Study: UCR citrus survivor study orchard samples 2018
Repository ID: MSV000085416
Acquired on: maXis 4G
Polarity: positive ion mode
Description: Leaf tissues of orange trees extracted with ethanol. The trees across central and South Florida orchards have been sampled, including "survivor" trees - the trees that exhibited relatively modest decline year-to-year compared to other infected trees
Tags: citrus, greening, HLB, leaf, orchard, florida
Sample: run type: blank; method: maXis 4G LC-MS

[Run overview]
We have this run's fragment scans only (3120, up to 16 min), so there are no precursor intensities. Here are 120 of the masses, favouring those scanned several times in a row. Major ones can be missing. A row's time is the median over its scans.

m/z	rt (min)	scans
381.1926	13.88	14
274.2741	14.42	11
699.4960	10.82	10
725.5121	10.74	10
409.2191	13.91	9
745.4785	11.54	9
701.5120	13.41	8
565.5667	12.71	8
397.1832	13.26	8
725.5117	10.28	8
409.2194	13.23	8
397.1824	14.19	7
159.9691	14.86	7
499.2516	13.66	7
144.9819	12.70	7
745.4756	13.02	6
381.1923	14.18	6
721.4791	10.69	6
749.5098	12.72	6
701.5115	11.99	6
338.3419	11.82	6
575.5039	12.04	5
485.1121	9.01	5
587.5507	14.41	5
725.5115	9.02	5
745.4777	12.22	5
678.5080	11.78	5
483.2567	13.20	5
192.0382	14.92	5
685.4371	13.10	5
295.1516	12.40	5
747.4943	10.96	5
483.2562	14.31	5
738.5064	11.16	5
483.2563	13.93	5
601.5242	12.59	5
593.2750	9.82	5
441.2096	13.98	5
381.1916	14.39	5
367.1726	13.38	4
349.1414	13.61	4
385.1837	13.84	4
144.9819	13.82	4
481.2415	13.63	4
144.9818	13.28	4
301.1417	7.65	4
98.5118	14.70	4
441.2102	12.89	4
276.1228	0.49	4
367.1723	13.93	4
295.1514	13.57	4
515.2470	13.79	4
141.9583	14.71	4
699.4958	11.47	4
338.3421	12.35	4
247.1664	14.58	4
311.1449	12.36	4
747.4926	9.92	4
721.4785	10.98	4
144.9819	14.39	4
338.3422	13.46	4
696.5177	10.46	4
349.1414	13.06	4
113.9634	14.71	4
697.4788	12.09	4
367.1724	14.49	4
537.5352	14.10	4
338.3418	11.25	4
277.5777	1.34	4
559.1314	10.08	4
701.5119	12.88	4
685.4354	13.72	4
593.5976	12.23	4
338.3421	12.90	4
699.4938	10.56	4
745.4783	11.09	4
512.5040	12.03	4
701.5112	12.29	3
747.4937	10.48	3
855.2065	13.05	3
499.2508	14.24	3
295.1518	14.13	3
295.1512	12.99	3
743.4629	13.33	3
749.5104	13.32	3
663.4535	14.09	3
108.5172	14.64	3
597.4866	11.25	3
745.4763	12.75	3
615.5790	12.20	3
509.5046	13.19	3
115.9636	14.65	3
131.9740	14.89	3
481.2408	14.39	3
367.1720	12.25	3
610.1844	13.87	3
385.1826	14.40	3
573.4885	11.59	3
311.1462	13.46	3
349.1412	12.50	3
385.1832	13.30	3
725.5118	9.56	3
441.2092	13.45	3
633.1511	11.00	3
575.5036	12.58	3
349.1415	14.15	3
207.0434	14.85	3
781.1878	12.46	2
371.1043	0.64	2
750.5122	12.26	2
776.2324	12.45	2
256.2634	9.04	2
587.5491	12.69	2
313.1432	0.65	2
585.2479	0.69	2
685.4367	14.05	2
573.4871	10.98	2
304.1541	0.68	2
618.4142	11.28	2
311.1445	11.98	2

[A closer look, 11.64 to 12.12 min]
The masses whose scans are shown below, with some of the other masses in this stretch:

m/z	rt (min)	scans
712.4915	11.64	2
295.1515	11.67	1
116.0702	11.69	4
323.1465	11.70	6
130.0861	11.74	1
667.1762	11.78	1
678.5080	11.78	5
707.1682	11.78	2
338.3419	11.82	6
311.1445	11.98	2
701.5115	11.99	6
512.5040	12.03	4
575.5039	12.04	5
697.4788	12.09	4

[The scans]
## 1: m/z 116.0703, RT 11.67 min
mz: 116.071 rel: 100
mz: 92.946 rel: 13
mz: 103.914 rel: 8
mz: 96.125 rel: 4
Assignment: Ion formula C5H10NO2+; adduct and structure open. This scan alone may not settle the call.

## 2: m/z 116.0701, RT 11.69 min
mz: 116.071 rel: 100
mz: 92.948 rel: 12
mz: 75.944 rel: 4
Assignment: Ion formula C5H10NO2+; adduct and structure open. This scan alone may not settle the call.

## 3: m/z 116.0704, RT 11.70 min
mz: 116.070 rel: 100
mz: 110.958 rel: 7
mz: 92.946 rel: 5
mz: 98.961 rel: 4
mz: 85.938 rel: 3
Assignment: Ion formula C5H10NO2+; adduct and structure open. This scan alone may not settle the call.

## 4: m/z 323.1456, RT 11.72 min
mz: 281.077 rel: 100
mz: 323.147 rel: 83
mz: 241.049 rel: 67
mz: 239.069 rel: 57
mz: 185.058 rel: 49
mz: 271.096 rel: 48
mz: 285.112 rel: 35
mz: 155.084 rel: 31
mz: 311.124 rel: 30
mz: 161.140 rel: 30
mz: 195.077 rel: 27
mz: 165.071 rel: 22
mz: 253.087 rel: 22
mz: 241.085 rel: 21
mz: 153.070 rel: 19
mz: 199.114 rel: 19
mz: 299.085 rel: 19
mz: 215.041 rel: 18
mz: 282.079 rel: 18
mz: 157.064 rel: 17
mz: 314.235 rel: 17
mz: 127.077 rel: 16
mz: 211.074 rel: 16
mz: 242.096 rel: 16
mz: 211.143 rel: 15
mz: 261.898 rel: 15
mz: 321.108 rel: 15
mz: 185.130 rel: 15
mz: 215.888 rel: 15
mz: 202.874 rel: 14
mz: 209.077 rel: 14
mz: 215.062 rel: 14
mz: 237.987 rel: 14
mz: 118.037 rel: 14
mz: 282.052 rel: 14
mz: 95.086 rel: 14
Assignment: Small ions: 161.140 C6H17N4O+, 95.086 C7H11+.

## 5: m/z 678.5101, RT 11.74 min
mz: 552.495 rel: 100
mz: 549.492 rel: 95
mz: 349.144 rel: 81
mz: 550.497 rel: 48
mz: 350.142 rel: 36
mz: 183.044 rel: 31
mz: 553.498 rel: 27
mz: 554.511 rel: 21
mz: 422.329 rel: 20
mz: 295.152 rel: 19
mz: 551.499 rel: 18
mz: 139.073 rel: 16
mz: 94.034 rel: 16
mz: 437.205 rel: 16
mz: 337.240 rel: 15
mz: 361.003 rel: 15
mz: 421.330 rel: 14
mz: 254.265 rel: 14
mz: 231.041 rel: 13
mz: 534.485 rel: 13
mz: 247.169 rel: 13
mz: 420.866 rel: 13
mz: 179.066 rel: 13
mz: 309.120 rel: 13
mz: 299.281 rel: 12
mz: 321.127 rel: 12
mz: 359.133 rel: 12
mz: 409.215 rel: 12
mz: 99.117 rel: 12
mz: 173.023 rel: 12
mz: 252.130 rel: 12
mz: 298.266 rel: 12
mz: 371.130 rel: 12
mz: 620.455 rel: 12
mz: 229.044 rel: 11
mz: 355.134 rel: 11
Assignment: Ion formula probably C36H73NO8P+. This scan alone may not settle the call.

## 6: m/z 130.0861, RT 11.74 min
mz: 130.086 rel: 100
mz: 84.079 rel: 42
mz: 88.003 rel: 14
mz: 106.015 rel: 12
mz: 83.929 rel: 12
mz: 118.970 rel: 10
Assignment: Ion formula C6H12NO2+; adduct and structure open.

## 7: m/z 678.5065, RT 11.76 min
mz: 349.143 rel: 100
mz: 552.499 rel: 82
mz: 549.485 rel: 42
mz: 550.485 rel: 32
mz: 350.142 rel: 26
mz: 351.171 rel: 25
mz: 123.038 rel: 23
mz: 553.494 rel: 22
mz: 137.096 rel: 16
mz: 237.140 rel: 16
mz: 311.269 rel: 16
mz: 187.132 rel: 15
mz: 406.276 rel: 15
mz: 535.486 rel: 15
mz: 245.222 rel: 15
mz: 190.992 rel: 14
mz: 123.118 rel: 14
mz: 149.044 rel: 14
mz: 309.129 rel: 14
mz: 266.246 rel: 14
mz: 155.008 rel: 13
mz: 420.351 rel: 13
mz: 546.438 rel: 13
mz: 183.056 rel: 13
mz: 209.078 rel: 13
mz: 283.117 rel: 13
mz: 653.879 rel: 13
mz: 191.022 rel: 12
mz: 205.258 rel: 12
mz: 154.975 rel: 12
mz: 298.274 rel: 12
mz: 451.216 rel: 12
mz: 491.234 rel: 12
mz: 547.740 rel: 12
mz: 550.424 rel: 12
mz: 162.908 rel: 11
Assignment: Ion formula probably C36H73NO8P+.

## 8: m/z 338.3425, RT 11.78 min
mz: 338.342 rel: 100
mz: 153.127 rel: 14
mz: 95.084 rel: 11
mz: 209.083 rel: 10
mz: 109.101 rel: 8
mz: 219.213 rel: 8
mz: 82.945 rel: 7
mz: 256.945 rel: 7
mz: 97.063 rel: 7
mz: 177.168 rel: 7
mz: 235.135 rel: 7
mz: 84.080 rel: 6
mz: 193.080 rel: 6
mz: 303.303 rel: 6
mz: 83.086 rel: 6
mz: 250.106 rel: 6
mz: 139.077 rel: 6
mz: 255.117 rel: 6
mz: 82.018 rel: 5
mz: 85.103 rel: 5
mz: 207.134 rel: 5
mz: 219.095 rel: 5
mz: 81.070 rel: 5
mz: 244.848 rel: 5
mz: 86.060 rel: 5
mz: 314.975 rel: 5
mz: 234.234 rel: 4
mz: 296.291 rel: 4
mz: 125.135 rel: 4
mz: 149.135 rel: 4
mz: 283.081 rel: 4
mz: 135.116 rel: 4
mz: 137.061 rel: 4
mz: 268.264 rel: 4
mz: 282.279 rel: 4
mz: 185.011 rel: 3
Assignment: Ion formula probably C22H44NO+.

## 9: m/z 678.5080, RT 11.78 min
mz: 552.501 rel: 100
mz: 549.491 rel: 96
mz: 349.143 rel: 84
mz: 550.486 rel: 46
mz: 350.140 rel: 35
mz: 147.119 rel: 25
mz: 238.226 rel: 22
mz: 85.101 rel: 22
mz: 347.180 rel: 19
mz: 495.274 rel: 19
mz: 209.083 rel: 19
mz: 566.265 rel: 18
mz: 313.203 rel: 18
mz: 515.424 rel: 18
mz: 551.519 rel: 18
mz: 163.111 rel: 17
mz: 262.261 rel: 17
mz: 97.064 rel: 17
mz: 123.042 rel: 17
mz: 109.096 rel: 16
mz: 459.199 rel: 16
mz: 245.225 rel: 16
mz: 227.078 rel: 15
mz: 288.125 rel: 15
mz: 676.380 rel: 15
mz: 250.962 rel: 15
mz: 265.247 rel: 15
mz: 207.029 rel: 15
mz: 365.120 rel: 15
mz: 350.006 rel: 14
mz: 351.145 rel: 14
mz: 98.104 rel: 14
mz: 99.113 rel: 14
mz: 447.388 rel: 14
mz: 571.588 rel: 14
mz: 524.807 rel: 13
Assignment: Ion formula probably C36H73NO8P+. This scan alone may not settle the call.

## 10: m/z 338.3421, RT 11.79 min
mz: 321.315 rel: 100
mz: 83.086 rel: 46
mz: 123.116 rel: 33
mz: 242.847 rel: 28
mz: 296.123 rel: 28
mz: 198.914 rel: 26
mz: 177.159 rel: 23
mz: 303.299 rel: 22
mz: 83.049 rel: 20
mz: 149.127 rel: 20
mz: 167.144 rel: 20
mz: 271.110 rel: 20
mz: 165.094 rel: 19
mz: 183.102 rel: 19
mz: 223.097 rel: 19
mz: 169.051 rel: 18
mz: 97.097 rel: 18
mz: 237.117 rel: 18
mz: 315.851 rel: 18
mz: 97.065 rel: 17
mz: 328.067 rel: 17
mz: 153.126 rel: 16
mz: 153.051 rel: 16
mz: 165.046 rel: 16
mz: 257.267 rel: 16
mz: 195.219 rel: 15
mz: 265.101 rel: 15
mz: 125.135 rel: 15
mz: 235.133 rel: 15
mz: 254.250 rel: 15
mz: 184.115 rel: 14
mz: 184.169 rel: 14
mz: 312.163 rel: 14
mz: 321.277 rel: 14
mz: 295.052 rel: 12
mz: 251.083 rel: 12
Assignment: Neutral losses: NH3 to 321.315. Small ions: 97.065 C6H9O+, 83.086 C6H11+, 83.049 C5H7O+.

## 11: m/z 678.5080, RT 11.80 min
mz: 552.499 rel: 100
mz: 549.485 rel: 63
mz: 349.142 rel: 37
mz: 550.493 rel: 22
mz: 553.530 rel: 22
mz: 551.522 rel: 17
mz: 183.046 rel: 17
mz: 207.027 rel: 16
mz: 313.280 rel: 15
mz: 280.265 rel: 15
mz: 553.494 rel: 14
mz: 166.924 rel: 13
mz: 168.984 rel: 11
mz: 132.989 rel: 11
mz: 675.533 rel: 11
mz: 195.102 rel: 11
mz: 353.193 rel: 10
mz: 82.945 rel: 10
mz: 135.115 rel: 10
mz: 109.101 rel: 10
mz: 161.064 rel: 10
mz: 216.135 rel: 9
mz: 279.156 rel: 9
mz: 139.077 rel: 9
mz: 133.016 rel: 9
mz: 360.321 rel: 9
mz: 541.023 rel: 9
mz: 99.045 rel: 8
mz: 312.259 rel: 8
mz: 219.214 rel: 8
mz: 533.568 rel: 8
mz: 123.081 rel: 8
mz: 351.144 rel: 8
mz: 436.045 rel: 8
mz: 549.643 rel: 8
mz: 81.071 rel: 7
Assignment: Ion formula probably C36H73NO8P+. This scan alone may not settle the call. Estimated probability 0.82.
Peak formulas, by exact mass:
- 552.499: C34H66NO4+
- 550.493: C31H69NO4P+
- 549.485: C35H65O4+
- 280.265: C18H34NO+
- 207.027: C3H12O8P+
- 195.102: C11H15O3+
- 123.081: C8H11O+
- 109.101: C8H13+
- 99.045: C5H7O2+
- 81.071: C6H9+

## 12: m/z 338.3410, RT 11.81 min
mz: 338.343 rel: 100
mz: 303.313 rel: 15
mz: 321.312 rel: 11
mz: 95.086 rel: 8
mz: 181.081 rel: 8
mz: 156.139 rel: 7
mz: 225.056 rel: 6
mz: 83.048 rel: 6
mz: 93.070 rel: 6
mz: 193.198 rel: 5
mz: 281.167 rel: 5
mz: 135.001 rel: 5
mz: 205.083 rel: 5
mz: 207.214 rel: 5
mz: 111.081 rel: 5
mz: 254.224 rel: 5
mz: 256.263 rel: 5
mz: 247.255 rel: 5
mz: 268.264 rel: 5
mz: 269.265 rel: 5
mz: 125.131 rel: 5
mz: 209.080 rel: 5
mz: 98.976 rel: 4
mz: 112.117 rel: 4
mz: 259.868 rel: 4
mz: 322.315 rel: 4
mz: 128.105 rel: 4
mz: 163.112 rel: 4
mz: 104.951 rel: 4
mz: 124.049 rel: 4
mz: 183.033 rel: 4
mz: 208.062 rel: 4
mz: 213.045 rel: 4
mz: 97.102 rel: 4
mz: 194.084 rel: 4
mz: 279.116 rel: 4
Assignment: Ion formula C22H44NO+; adduct and structure open. This scan alone may not settle the call.

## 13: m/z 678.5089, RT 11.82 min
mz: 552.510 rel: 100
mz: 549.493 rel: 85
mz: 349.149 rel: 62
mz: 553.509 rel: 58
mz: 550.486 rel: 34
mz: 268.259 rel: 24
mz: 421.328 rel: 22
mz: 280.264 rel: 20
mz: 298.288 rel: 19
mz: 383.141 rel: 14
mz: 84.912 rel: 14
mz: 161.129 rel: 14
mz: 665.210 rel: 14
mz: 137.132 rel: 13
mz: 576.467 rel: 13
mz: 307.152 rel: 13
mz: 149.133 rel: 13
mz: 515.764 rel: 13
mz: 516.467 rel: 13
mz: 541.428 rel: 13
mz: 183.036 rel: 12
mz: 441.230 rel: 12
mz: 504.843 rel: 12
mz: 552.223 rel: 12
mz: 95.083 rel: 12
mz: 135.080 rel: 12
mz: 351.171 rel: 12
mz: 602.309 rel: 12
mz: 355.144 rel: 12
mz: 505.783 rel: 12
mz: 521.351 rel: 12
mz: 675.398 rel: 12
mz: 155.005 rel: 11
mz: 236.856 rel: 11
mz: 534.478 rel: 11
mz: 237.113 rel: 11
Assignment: Ion formula probably C36H73NO8P+. This scan alone may not settle the call.

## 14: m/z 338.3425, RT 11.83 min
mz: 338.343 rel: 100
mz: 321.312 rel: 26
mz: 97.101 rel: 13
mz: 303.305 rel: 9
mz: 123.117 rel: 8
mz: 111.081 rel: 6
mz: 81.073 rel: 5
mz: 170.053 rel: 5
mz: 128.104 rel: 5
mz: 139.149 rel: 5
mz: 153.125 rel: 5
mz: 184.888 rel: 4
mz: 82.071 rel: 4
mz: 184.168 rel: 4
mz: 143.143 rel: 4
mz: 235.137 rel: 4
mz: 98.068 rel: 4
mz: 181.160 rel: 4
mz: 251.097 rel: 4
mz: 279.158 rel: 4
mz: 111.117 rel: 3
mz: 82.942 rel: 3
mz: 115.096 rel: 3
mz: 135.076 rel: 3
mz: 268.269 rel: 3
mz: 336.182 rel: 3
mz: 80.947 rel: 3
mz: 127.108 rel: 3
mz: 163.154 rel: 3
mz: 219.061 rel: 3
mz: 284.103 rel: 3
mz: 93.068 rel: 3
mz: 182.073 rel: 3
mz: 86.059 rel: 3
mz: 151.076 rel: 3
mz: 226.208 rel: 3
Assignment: Ion formula probably C22H44NO+.

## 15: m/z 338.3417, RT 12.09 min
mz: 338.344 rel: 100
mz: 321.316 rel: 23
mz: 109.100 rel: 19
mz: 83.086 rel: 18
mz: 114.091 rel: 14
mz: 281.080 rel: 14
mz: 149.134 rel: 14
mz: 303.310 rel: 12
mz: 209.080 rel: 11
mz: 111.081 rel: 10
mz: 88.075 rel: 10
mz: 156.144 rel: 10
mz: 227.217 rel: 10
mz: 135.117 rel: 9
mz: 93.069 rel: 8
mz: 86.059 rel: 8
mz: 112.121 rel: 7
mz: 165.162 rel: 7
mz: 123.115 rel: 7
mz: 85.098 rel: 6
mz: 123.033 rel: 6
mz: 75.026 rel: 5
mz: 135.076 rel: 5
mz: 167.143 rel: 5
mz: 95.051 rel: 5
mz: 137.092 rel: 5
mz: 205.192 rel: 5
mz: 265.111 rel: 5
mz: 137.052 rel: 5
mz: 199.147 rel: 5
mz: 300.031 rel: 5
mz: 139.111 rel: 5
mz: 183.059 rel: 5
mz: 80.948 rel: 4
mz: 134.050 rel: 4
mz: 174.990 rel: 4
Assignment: Ion formula C22H44NO+; adduct and structure open.

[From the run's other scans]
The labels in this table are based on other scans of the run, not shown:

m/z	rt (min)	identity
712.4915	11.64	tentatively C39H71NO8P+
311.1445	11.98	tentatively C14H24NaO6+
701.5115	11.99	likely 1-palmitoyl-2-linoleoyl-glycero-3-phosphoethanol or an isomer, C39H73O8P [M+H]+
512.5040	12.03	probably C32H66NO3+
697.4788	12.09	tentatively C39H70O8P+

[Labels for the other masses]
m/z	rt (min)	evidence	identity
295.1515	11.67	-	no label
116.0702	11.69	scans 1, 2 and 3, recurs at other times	probably C5H10NO2+ (perhaps background, or a peak's tail)
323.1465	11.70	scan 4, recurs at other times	no label (perhaps background, or a peak's tail)
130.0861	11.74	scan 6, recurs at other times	probably C6H12NO2+ (perhaps background, or a peak's tail)
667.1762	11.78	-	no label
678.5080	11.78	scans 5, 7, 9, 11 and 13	tentatively C36H73NO8P+
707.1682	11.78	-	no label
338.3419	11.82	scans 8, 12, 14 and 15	tentatively C22H44NO+
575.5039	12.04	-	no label